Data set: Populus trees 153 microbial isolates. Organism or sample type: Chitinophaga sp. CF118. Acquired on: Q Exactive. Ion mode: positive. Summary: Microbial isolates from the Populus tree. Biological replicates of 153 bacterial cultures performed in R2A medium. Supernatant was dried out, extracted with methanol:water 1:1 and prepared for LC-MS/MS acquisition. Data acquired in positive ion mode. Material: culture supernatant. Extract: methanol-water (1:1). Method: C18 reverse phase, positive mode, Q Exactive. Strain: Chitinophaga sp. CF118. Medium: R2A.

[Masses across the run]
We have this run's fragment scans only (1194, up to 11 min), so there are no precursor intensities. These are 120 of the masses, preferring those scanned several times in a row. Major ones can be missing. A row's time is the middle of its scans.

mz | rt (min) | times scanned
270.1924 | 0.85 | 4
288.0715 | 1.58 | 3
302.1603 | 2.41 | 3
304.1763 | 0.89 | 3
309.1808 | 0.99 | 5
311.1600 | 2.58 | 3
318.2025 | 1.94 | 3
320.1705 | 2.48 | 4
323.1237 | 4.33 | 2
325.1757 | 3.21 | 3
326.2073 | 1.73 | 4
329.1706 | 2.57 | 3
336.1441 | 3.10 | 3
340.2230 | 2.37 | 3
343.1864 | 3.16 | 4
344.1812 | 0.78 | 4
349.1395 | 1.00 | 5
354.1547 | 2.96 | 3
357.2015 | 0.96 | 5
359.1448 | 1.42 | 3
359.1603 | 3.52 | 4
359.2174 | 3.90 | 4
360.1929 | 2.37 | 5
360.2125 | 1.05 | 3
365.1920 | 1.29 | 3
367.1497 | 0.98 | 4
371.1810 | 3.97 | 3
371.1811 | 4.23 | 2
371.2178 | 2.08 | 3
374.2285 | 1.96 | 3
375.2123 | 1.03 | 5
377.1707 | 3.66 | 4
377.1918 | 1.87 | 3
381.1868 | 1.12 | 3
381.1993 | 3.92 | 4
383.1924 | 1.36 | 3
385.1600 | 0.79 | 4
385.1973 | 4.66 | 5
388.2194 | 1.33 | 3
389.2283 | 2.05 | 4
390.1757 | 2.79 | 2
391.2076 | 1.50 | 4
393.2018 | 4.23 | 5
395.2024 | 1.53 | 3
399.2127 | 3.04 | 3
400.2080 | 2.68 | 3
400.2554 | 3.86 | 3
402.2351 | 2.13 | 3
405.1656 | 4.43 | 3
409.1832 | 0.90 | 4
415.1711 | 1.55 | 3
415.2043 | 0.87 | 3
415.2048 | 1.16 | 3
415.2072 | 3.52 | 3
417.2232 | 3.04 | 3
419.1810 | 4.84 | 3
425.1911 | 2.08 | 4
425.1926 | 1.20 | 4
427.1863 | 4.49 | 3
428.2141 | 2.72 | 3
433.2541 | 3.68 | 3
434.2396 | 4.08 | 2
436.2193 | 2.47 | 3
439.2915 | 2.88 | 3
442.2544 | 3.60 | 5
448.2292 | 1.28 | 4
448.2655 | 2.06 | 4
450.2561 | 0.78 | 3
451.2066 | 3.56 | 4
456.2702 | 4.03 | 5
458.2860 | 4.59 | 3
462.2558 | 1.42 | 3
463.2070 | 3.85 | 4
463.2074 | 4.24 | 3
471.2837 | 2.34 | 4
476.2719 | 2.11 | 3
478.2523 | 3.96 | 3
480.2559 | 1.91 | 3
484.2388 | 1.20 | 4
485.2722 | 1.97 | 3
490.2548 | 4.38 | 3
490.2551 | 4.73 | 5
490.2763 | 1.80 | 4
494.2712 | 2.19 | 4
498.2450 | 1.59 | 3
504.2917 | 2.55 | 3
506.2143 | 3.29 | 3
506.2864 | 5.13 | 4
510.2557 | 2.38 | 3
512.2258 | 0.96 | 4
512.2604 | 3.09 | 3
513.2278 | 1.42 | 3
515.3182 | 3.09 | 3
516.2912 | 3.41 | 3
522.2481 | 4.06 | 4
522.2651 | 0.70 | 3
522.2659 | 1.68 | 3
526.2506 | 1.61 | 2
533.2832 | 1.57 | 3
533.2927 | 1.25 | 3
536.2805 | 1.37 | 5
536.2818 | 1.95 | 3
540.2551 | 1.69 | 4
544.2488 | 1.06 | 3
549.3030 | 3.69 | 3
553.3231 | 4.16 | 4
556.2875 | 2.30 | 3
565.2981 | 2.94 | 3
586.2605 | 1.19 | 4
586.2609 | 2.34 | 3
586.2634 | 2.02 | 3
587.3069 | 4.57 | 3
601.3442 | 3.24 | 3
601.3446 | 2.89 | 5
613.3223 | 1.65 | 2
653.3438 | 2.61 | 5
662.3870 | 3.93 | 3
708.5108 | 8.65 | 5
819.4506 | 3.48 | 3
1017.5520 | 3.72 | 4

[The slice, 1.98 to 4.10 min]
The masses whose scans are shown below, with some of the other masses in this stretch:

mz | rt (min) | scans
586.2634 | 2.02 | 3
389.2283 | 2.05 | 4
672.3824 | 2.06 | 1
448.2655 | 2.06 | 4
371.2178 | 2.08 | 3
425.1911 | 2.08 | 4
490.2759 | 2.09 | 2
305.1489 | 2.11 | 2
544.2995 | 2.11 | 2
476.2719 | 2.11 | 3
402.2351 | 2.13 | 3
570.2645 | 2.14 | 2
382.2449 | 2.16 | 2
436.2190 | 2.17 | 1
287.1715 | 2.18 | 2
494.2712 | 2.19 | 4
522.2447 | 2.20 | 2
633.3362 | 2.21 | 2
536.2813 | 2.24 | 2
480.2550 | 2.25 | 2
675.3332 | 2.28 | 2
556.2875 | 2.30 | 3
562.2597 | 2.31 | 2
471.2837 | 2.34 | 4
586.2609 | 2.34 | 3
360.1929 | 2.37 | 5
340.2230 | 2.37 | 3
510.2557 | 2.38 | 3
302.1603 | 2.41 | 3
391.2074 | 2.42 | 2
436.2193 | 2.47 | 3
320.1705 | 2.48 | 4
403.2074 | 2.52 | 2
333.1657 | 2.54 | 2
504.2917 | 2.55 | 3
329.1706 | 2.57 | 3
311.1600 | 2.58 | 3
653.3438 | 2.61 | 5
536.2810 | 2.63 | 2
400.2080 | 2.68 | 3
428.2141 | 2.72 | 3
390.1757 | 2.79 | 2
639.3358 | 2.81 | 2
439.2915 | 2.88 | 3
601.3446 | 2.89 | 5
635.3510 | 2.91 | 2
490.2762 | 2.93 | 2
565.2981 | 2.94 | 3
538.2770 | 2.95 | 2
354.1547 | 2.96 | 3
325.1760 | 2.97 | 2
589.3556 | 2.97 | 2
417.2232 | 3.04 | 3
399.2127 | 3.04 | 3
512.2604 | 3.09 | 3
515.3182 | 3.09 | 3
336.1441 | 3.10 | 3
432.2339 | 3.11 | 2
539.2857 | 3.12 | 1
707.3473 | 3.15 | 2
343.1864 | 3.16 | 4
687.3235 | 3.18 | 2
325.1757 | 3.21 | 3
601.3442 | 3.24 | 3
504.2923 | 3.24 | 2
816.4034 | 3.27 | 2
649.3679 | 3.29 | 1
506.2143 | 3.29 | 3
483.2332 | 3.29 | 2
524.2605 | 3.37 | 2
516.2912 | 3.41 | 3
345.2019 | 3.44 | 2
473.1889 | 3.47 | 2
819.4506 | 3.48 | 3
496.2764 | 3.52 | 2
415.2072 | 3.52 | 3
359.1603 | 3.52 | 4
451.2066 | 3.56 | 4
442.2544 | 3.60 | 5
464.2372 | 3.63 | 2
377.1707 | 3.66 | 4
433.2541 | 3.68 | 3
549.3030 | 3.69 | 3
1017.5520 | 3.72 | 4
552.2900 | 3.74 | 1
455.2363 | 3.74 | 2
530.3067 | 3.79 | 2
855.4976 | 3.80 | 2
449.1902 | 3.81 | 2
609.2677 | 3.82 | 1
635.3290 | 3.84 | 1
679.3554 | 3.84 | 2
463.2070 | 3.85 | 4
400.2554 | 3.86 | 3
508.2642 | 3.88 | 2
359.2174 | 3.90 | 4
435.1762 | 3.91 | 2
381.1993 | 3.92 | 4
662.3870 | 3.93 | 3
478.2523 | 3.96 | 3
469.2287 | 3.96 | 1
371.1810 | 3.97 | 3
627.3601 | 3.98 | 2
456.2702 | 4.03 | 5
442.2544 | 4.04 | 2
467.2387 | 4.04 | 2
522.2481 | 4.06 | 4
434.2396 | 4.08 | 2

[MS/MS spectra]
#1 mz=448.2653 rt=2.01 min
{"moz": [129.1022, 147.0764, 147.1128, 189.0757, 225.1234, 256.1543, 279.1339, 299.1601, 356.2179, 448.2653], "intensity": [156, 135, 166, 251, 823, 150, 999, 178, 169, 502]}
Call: Likely formula C20H37N3O8 ([M+H]+, ion C20H38N3O8+). Confidence 0.87.
Annotated peaks:
- 147.0764 C5H11N2O3+
- 147.1128 C6H15N2O2+
- 189.0757 C8H13O5+
- 225.1234 C11H17N2O3+
- 256.1543 C13H22NO4+
- 299.1601 C14H23N2O5+
- 356.2179 C17H30N3O5+ (C3H8O3 lost)
- 448.2653 precursor

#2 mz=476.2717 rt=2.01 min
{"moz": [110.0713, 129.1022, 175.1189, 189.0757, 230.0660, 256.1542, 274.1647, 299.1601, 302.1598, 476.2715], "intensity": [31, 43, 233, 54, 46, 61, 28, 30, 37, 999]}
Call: Best ion formula, uncertain: C20H38N5O8+. This ion alone may not settle the call. Confidence 0.52.
Annotated peaks:
- 110.0713 C5H8N3+
- 175.1189 C6H15N4O2+
- 189.0757 C8H13O5+
- 230.0660 C9H12NO6+
- 256.1542 C13H22NO4+
- 274.1647 C13H24NO5+
- 299.1601 C14H23N2O5+
- 302.1598 C14H24NO6+
- 476.2715 precursor

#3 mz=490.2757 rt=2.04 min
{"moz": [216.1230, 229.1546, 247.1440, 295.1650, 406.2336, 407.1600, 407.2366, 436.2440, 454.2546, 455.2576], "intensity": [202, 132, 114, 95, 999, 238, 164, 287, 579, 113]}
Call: Likely formula C22H39N3O9 ([M+H]+, ion C22H40N3O9+). Confidence 0.70.
Annotated peaks:
- 216.1230 C10H18NO4+
- 229.1546 C11H21N2O3+
- 247.1440 C14H19N2O2+
- 295.1650 C15H23N2O4+
- 406.2336 C21H32N3O5+
- 436.2440 C22H34N3O6+ (3 H2O lost)
- 454.2546 C22H36N3O7+ (2 H2O lost)

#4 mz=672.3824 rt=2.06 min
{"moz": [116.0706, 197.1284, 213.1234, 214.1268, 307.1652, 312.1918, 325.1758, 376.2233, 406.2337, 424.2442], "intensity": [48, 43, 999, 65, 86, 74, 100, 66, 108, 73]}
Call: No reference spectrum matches. No formula scored well.

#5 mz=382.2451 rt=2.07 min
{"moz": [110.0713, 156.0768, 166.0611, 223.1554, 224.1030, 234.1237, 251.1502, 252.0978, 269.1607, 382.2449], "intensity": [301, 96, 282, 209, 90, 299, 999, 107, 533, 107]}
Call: [M+H]+ of C18H31N5O4; a weak lead is CCC(C)C(N)C(=O)NC(Cc1cnc[nH]1)C(=O)NC(CC(C)C)C(=O)O or something close to it. Confidence 0.52. Class: Polypeptides.
Annotated peaks:
- 110.0713 C5H8N3+
- 156.0768 C6H10N3O2+
- 166.0611 C7H8N3O2+
- 223.1554 C11H19N4O+
- 224.1030 C10H14N3O3+
- 234.1237 C12H16N3O2+
- 251.1502 C12H19N4O2+
- 252.0978 C11H14N3O4+
- 269.1607 C12H21N4O3+
- 382.2449 precursor

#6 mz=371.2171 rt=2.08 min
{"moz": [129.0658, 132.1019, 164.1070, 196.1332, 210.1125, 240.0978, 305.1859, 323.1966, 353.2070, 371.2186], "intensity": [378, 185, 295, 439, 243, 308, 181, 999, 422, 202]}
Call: Likely formula C18H30N2O6 ([M+H]+, ion C18H31N2O6+). Confidence 0.87. Class: Carboxylic acids and derivatives.
Annotated peaks:
- 129.0658 C5H9N2O2+
- 132.1019 C6H14NO2+
- 164.1070 C10H14NO+
- 196.1332 C11H18NO2+
- 210.1125 C11H16NO3+
- 305.1859 C17H25N2O3+
- 323.1966 C17H27N2O4+ (CH4O2 lost)
- 353.2070 C18H29N2O5+ (H2O lost)
- 371.2186 precursor

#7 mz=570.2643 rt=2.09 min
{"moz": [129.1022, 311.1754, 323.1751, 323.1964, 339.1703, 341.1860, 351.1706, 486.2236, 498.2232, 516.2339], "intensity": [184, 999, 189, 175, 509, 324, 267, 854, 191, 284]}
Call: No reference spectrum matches. No formula scored well. Mass differences fit 3 H2O to 516.2339.

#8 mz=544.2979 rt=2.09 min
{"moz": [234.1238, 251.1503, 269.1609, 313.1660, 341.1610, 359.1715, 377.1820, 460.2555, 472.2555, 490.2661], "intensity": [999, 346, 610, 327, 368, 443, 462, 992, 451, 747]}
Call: Best ion formula, uncertain: C24H42N5O9+. Confidence 0.55.
Annotated peaks:
- 234.1238 C12H16N3O2+
- 251.1503 C12H19N4O2+
- 269.1609 C12H21N4O3+
- 313.1660 C16H25O6+
- 341.1610 C17H25O7+
- 359.1715 C17H27O8+
- 377.1820 C17H29O9+
- 490.2661 C24H36N5O6+ (3 H2O lost)

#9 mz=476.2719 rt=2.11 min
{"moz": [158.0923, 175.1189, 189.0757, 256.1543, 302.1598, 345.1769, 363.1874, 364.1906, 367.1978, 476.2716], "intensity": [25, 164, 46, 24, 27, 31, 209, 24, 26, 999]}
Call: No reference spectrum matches. Tentative formulas, best first: C20H38N5O8+, score 0.53. Top candidate: [M+H]+ of C20H37N5O8. Assuming C20H38N5O8+: assigned product ions: 367.1978 C17H27N4O5+, 363.1874 C14H27N4O7+, 345.1769 C14H25N4O6+, 302.1598 C14H24NO6+, 256.1543 C13H22NO4+, 189.0757 C8H13O5+, 175.1189 C6H15N4O2+, 158.0923 C6H12N3O2+.

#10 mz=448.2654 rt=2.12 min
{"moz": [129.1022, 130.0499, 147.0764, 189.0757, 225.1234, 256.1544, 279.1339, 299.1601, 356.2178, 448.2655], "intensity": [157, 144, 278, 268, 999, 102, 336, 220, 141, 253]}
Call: Likely formula C20H37N3O8 ([M+H]+, ion C20H38N3O8+). Confidence 0.86.
Annotated peaks:
- 130.0499 C5H8NO3+
- 147.0764 C5H11N2O3+
- 189.0757 C8H13O5+
- 225.1234 C11H17N2O3+
- 256.1544 C13H22NO4+
- 299.1601 C14H23N2O5+
- 356.2178 C17H30N3O5+ (C3H8O3 lost)
- 448.2655 precursor

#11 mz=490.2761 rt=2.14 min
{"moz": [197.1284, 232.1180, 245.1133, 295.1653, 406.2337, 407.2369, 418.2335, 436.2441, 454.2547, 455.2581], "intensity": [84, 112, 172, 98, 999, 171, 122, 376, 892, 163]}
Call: Best ion formula, uncertain: C22H40N3O9+. This scan alone may not settle the call. Confidence 0.73.
Annotated peaks:
- 197.1284 C10H17N2O2+
- 232.1180 C10H18NO5+
- 245.1133 C10H17N2O5+
- 295.1653 C15H23N2O4+
- 406.2337 C21H32N3O5+
- 418.2335 C22H32N3O5+
- 436.2441 C22H34N3O6+ (3 H2O lost)
- 454.2547 C22H36N3O7+ (2 H2O lost)

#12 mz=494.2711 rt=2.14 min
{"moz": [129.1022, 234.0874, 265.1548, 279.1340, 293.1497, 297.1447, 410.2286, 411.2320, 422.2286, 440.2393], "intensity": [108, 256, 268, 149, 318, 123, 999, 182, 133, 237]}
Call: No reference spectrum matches. No formula scored well. Mass differences fit 3 H2O to 440.2393.

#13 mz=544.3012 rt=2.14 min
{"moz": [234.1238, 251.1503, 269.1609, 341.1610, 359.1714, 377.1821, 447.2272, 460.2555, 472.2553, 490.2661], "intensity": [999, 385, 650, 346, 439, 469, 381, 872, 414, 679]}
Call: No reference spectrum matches. No formula scored well.

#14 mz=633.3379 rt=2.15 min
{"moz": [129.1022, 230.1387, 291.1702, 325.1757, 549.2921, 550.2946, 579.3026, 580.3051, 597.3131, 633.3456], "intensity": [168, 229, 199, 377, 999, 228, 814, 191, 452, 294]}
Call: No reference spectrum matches. No formula scored well.

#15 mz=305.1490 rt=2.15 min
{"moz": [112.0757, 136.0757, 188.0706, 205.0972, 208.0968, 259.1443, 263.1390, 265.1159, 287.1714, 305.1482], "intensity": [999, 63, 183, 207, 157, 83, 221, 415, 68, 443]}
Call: Likely formula C16H20N2O4 ([M+H]+, ion C16H21N2O4+). Confidence 0.74.
Candidates for C16H20N2O4 [M+H]+, with the chance of each:
- CC(=O)N1CCCC1C(=O)NC(Cc1ccccc1)C(=O)O 0.22
- none of these 0.78
Annotated peaks:
- 112.0757 C6H10NO+
- 136.0757 C8H10NO+
- 188.0706 C11H10NO2+
- 205.0972 C11H13N2O2+
- 208.0968 C11H14NO3+ (C5H7NO lost)
- 259.1443 C15H19N2O2+ (CH2O2 lost)
- 263.1390 C14H19N2O3+ (C2H2O lost)
- 305.1482 precursor

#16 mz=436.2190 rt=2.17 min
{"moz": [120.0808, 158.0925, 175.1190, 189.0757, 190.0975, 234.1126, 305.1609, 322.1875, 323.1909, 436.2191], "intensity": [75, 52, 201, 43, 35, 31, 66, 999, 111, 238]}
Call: Best ion formula, uncertain: C20H30N5O6+. Confidence 0.77.
Annotated peaks:
- 158.0925 C6H12N3O2+
- 175.1190 C6H15N4O2+
- 189.0757 C8H13O5+
- 305.1609 C15H21N4O3+
- 322.1875 C15H24N5O3+
- 436.2191 precursor

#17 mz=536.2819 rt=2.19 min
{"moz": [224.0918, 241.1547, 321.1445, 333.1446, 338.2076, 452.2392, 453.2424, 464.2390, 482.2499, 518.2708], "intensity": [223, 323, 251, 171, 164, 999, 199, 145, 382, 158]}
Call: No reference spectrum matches. No formula scored well. Mass differences fit H2O to 518.2708, 3 H2O to 482.2499.

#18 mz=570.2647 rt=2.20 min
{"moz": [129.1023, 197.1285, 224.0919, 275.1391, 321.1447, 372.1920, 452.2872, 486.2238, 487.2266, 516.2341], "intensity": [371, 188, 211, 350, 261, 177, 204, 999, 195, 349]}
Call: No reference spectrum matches. Tentative formulas, best first: C26H40N3O11+, score 0.25. Mass differences fit 3 H2O to 516.2341.

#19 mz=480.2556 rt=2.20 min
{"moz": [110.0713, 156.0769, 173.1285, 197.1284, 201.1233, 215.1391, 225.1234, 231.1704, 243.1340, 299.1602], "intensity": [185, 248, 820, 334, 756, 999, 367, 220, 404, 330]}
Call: Likely formula C20H37N3O10 ([M+H]+, ion C20H38N3O10+). Confidence 0.85.
Annotated peaks:
- 110.0713 C5H8N3+
- 156.0769 C6H10N3O2+
- 173.1285 C8H17N2O2+
- 197.1284 C10H17N2O2+
- 201.1233 C9H17N2O3+
- 215.1391 C10H19N2O3+
- 225.1234 C11H17N2O3+
- 231.1704 C11H23N2O3+
- 243.1340 C11H19N2O4+
- 299.1602 C14H23N2O5+

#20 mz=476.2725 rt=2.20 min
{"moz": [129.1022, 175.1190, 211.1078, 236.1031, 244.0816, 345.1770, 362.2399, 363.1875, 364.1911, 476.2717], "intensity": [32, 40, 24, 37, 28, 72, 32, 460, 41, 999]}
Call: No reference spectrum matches. No formula scored well.

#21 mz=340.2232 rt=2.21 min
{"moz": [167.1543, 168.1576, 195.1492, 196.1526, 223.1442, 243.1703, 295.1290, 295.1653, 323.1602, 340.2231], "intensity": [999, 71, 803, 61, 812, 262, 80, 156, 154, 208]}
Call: Best ion formula, uncertain: C17H30N3O4+. Confidence 0.78.
Annotated peaks:
- 167.1543 C10H19N2+
- 195.1492 C11H19N2O+
- 223.1442 C12H19N2O2+
- 243.1703 C12H23N2O3+ (C5H7NO lost)
- 295.1653 C15H23N2O4+ (C2H7N lost)
- 340.2231 precursor

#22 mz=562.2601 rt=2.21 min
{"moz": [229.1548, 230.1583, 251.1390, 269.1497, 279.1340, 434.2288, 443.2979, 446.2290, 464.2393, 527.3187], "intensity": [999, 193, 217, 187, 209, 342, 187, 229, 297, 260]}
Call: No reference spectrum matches. Tentative formulas, best first: C24H40N3O12+, score 0.37.

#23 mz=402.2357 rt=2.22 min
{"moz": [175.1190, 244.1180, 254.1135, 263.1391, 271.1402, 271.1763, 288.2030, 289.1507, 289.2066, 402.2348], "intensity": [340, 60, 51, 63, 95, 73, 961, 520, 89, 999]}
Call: Best ion formula, uncertain: C17H32N5O6+. Confidence 0.76.
Annotated peaks:
- 175.1190 C6H15N4O2+
- 244.1180 C11H18NO5+
- 254.1135 C11H16N3O4+
- 263.1391 C14H19N2O3+
- 271.1402 C11H19N4O4+
- 271.1763 C12H23N4O3+
- 288.2030 C12H26N5O3+
- 289.1507 C11H21N4O5+
- 402.2348 precursor

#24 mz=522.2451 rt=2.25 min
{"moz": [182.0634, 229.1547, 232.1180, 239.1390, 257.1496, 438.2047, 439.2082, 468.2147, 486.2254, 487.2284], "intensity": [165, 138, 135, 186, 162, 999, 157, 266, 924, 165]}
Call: Likely formula C25H35N3O9 ([M+H]+, ion C25H36N3O9+). This scan alone may not settle the call. Confidence 0.79.
Annotated peaks:
- 229.1547 C11H21N2O3+
- 232.1180 C10H18NO5+
- 239.1390 C12H19N2O3+
- 257.1496 C12H21N2O4+
- 468.2147 C25H30N3O6+ (3 H2O lost)
- 486.2254 C25H32N3O7+ (2 H2O lost)

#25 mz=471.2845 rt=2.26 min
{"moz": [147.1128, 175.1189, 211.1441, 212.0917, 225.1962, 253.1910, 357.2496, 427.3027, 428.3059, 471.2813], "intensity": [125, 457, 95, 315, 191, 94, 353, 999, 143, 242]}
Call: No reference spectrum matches. No formula scored well. By mass alone: 147.1128 C6H15N2O2+.

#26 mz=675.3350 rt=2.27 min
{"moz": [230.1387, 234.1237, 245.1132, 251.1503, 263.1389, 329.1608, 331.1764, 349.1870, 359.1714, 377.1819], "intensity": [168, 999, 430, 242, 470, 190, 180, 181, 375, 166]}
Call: Best ion formula, uncertain: C32H47N6O10+. Confidence 0.53.
Annotated peaks:
- 230.1387 C11H20NO4+
- 234.1237 C12H16N3O2+
- 245.1132 C10H17N2O5+
- 251.1503 C12H19N4O2+
- 263.1389 C14H19N2O3+

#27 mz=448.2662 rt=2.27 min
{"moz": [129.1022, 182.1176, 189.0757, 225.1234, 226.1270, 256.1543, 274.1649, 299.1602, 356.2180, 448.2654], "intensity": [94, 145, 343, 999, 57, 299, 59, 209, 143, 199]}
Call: Likely formula C20H37N3O8 ([M+H]+, ion C20H38N3O8+). Confidence 0.84.
Annotated peaks:
- 182.1176 C10H16NO2+
- 189.0757 C8H13O5+
- 225.1234 C11H17N2O3+
- 256.1543 C13H22NO4+
- 274.1649 C13H24NO5+
- 299.1602 C14H23N2O5+
- 356.2180 C17H30N3O5+ (C3H8O3 lost)
- 448.2654 precursor

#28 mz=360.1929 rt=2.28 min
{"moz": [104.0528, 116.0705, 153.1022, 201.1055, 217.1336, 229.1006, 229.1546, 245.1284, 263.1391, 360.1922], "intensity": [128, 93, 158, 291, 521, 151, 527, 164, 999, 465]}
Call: Likely formula C19H25N3O4 ([M+H]+, ion C19H26N3O4+). This scan alone may not settle the call. Confidence 0.75.
Candidates for C19H25N3O4 [M+H]+, with the chance of each:
- Pro-Phe-Pro, O=C(NC(Cc1ccccc1)C(=O)N1CCCC1C(=O)O)C1CCCN1 0.32
- none of these 0.68
Annotated peaks:
- 116.0705 C5H10NO2+
- 153.1022 C8H13N2O+
- 217.1336 C13H17N2O+
- 229.1006 C18H13+
- 229.1546 C11H21N2O3+
- 245.1284 C14H17N2O2+
- 263.1391 C14H19N2O3+ (C5H7NO lost)
- 360.1922 precursor

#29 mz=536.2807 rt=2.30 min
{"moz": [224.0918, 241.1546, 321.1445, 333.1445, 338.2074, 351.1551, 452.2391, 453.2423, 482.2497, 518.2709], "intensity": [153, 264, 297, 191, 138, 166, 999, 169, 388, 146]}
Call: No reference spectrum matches. No formula scored well. Mass differences fit H2O to 518.2709, 3 H2O to 482.2497.

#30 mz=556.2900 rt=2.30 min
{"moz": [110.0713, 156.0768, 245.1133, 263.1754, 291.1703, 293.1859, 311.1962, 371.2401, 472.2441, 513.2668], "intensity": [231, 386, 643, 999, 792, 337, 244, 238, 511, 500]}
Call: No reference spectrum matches. No formula scored well. By mass alone: 156.0768 C6H10N3O2+, 110.0713 C5H8N3+. Commonly read as 110.0713 (histidine immonium), though other structures fit.

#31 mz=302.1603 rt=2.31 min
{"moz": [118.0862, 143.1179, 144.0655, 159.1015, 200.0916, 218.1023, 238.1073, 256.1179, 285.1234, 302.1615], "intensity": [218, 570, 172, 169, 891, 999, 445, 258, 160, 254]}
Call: Best ion formula, uncertain: C14H24NO6+. This scan alone may not settle the call. Confidence 0.71.
Annotated peaks:
- 118.0862 C5H12NO2+
- 144.0655 C6H10NO3+
- 159.1015 C8H15O3+
- 200.0916 C9H14NO4+
- 218.1023 C9H16NO5+ (C5H8O lost)
- 238.1073 C12H16NO4+
- 256.1179 C12H18NO5+ (C2H6O lost)
- 302.1615 precursor

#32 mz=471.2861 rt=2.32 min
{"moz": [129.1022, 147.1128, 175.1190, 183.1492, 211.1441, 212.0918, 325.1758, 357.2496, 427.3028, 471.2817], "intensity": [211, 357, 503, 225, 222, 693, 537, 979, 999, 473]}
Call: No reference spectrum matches. No formula scored well. By mass alone: 147.1128 C6H15N2O2+.

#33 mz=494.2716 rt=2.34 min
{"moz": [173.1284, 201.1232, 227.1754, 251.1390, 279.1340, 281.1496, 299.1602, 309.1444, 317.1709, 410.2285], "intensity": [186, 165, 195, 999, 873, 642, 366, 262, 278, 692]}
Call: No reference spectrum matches. No formula scored well. By mass alone: 173.1284 C8H17N2O2+.

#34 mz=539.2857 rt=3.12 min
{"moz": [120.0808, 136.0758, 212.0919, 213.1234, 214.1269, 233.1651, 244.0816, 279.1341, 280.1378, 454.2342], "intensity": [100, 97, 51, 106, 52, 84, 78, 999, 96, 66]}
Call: Best ion formula, uncertain: C29H39N4O6+. Confidence 0.63.
Annotated peaks:
- 136.0758 C8H10NO+
- 212.0919 C10H14NO4+
- 213.1234 C10H17N2O3+
- 233.1651 C14H21N2O+
- 244.0816 C10H14NO6+
- 279.1341 C14H19N2O4+
- 454.2342 C25H32N3O5+ (C4H7NO lost)

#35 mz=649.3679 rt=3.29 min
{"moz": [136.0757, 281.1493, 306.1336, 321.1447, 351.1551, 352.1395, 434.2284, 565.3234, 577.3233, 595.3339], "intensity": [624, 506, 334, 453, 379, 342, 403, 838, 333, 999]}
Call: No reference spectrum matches. No formula scored well. By mass alone: 136.0757 C8H10NO+. Commonly read as 136.0757 (tyrosine immonium), though other structures fit.

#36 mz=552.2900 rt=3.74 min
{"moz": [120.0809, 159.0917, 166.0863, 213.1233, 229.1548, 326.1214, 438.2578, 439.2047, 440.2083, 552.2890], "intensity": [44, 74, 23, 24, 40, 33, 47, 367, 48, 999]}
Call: Likely formula C25H43N3O9 ([M+Na]+, ion C25H43N3NaO9+). This ion alone may not settle the call. Confidence 0.90.
Annotated peaks:
- 159.0917 C10H11N2+
- 166.0863 C9H12NO2+
- 213.1233 C10H17N2O3+
- 229.1548 C11H21N2O3+
- 326.1214 C13H21NNaO7+
- 438.2578 C20H37N3NaO6+
- 439.2047 C19H32N2NaO8+
- 552.2890 precursor

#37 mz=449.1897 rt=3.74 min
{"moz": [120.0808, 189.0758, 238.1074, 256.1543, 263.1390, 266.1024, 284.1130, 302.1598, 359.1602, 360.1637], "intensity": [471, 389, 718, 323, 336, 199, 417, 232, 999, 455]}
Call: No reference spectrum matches. No formula scored well.

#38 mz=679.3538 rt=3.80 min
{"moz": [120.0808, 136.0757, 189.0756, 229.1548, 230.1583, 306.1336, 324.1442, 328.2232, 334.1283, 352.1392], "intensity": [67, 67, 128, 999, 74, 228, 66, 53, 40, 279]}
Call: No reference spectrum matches. No formula scored well. By mass alone: 136.0757 C8H10NO+.

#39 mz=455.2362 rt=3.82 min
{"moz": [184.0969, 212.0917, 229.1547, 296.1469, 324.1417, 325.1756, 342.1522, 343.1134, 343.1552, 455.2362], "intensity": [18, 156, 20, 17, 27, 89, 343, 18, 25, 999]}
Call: Likely formula C20H36N2O8 ([M+Na]+, ion C20H36N2NaO8+). This ion alone may not settle the call. Confidence 0.78.
Annotated peaks:
- 184.0969 C9H14NO3+
- 212.0917 C10H14NO4+
- 229.1547 C11H21N2O3+
- 296.1469 C13H23NNaO5+
- 324.1417 C14H23NNaO6+
- 325.1756 C16H25N2O5+
- 342.1522 C14H25NNaO7+
- 455.2362 precursor

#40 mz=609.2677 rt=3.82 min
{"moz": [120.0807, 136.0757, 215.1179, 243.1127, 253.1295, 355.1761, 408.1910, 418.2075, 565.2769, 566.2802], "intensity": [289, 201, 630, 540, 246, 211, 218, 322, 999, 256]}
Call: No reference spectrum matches. No formula scored well. Mass differences fit CO2 to 565.2769. By mass alone: 136.0757 C8H10NO+. Commonly read as 136.0757 (tyrosine immonium), though other structures fit.

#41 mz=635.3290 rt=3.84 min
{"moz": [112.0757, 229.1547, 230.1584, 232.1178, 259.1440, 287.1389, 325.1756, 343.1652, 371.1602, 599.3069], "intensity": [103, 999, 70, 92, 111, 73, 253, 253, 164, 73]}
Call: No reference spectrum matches. Tentative formulas, best first: C31H47N4O10+, score 0.10. By mass alone: 112.0757 C6H10NO+.

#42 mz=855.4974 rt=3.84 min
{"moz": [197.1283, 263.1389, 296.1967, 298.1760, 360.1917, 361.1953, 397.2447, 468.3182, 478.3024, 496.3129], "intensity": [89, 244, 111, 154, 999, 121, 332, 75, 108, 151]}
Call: [M+H]+ of C43H66N8O10; a weak lead is CC(C)C(NC(=O)C(NC(=O)C1CCCN1C(=O)C(N)C(C)O)C(C)C)C(=O)NC(C(=O)N1CCCC1C(=O)N1CCCC1C(=O)NC(Cc1ccccc1)C(=O)O)C(C)C or something close to it. Confidence 0.62. Class: Polypeptides.
Annotated peaks:
- 197.1283 C10H17N2O2+
- 263.1389 C14H19N2O3+
- 296.1967 C15H26N3O3+
- 298.1760 C14H24N3O4+
- 360.1917 C19H26N3O4+

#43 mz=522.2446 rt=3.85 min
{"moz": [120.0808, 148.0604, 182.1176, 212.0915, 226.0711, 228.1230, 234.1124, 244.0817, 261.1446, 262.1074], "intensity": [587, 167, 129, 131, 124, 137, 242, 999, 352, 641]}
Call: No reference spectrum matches. Tentative formulas, best first: C25H36N3O9+, score 0.68. Top candidate: [M+H]+ of C25H35N3O9. Assuming C25H36N3O9+: fragments: 262.1074 C14H16NO4+, 261.1446 C11H21N2O5+, 244.0817 C10H14NO6+, 234.1124 C13H16NO3+, 228.1230 C11H18NO4+, 226.0711 C10H12NO5+, 212.0915 C10H14NO4+, 182.1176 C10H16NO2+, 148.0604 C5H10NO4+.

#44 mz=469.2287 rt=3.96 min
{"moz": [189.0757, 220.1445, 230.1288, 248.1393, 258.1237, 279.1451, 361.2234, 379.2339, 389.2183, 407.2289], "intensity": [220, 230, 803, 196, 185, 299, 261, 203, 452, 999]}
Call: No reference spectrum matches. Tentative formulas, best first: C21H33N4O8+, score 0.15.

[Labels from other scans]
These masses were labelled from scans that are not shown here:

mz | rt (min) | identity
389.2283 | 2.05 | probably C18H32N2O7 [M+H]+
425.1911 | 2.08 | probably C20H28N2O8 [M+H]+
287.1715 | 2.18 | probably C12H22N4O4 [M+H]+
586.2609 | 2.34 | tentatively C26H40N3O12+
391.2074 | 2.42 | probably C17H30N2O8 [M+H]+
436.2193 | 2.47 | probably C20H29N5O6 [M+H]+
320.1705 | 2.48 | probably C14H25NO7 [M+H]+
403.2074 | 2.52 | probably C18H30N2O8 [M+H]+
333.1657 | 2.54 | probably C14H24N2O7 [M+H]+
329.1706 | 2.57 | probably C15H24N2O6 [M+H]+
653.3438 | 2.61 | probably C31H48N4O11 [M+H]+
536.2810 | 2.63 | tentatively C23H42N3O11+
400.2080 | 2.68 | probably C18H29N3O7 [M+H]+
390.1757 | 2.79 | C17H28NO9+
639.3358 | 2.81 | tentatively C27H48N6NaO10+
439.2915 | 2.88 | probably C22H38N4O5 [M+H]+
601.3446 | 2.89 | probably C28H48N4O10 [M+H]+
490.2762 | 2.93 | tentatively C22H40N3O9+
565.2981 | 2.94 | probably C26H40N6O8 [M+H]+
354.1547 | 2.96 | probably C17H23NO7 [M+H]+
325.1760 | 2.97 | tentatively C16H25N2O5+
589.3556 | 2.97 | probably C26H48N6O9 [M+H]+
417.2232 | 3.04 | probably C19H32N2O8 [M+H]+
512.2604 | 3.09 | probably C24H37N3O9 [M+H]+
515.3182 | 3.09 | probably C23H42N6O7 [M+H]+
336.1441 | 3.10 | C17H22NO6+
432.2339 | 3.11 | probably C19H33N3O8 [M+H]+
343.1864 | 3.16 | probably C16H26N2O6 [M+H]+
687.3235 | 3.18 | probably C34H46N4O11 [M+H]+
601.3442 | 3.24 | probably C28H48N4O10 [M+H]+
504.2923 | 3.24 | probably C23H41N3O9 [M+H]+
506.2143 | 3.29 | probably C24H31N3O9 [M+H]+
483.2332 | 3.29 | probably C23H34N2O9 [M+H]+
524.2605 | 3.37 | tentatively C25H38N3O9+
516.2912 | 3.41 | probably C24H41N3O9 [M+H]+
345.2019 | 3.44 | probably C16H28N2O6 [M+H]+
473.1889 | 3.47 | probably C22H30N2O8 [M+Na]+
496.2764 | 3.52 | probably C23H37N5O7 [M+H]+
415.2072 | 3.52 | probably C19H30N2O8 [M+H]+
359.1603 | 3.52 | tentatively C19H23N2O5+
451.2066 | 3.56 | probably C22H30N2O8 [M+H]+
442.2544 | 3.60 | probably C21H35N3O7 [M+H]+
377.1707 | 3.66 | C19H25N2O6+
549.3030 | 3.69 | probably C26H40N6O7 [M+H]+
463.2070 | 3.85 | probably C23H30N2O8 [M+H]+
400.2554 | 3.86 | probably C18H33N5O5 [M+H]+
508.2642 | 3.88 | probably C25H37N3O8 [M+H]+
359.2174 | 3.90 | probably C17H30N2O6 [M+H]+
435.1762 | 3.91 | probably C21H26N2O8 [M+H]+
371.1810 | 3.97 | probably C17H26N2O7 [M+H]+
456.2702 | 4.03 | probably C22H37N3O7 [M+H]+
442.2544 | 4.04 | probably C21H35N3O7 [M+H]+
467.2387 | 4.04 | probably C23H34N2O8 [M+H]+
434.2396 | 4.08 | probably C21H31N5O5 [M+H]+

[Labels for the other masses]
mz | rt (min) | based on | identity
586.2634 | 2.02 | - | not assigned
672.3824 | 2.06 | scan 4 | not assigned
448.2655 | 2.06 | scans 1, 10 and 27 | probably C20H37N3O8 [M+H]+
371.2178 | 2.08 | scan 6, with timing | probably [M+H-H2O]+ of the molecule that gives 389.2283 (C18H32N2O7)
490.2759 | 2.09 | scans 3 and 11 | probably C22H39N3O9 [M+H]+
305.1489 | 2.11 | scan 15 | probably C16H20N2O4 [M+H]+
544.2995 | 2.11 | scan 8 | tentatively C24H42N5O9+
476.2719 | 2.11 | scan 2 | tentatively C20H38N5O8+
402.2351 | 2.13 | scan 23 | tentatively C17H32N5O6+
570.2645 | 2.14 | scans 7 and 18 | not assigned
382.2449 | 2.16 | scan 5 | tentatively CCC(C)C(N)C(=O)NC(Cc1cnc[nH]1)C(=O)NC(CC(C)C)C(=O)O or an isomer, C18H31N5O4 [M+H]+
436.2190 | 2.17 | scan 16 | tentatively C20H30N5O6+
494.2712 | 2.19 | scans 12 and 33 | not assigned
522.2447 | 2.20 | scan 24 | probably C25H35N3O9 [M+H]+
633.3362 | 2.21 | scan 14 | not assigned
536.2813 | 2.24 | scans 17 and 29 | not assigned
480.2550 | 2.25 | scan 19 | probably C20H37N3O10 [M+H]+
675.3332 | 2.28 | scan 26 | tentatively C32H47N6O10+
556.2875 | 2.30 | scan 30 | not assigned
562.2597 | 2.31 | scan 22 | not assigned
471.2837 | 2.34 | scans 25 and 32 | not assigned
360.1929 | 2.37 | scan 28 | probably C19H25N3O4 [M+H]+
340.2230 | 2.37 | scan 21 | tentatively C17H30N3O4+
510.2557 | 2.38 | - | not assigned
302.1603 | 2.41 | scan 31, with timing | probably [M+H-H2O]+ of the molecule that gives 320.1705 (C14H25NO7)
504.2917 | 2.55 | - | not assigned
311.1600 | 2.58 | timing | probably [M+H-H2O]+ of the molecule that gives 329.1706 (C15H24N2O6)
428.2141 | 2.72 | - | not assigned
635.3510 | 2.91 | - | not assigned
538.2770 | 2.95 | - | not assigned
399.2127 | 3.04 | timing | probably [M+H-H2O]+ of the molecule that gives 417.2232 (C19H32N2O8)
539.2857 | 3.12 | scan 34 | tentatively C29H39N4O6+
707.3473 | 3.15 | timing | probably [2M+Na]+ of the molecule that gives 343.1864 (C16H26N2O6)
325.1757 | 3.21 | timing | probably [M+H-H2O]+ of the molecule that gives 343.1864 (C16H26N2O6)
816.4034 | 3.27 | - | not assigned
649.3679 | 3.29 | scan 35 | not assigned
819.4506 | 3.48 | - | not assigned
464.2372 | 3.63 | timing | probably [M+Na]+ of the molecule that gives 442.2544 (C21H35N3O7)
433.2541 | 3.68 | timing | probably [M+H]+ of the molecule that gives 455.2363 (C20H36N2O8)
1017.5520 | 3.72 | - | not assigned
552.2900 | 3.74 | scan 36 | probably C25H43N3O9 [M+Na]+
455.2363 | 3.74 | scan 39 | probably C20H36N2O8 [M+Na]+
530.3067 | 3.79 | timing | probably [M+H]+ of the molecule that gives 552.2900 (C25H43N3O9)
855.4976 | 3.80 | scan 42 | tentatively CC(C)C(NC(=O)C(NC(=O)C1CCCN1C(=O)C(N)C(C)O)C(C)C)C(=O)NC(C(=O)N1CCCC1C(=O)N1CCCC1C(=O)NC(Cc1ccccc1)C(=O)O)C(C)C or an isomer, C43H66N8O10 [M+H]+
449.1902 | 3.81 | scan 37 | not assigned
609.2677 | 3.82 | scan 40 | not assigned
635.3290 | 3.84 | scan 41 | not assigned
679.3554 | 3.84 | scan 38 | not assigned
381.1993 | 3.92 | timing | probably [M+Na]+ of the molecule that gives 359.2174 (C17H30N2O6)
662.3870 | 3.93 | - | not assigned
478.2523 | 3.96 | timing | probably [M+Na]+ of the molecule that gives 456.2702 (C22H37N3O7)
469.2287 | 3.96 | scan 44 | not assigned
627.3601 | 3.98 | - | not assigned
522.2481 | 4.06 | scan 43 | not assigned

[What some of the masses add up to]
- At 2.05 min, 2 masses probably come from one molecule, C18H32N2O7: 389.2283 [M+H]+ and 371.2178 [M+H-H2O]+.
- At 2.48 min, 2 masses probably come from one molecule, C14H25NO7: 320.1705 [M+H]+ and 302.1603 [M+H-H2O]+.
- At 2.57 min, 2 masses probably come from one molecule, C15H24N2O6: 329.1706 [M+H]+ and 311.1600 [M+H-H2O]+.
- At 3.04 min, 2 masses probably come from one molecule, C19H32N2O8: 417.2232 [M+H]+ and 399.2127 [M+H-H2O]+.
- At 3.16 min, 3 masses probably come from one molecule, C16H26N2O6: 343.1864 [M+H]+, 325.1757 [M+H-H2O]+ and 707.3473 [2M+Na]+.
- At 3.60 min, 2 masses probably come from one molecule, C21H35N3O7: 442.2544 [M+H]+ and 464.2372 [M+Na]+.
- At 3.74 min, 2 masses probably come from one molecule, C25H43N3O9: 552.2900 [M+Na]+ and 530.3067 [M+H]+.
- At 3.74 min, 2 masses probably come from one molecule, C20H36N2O8: 455.2363 [M+Na]+ and 433.2541 [M+H]+.
- At 3.90 min, 2 masses probably come from one molecule, C17H30N2O6: 359.2174 [M+H]+ and 381.1993 [M+Na]+.
- At 4.03 min, 2 masses probably come from one molecule, C22H37N3O7: 456.2702 [M+H]+ and 478.2523 [M+Na]+.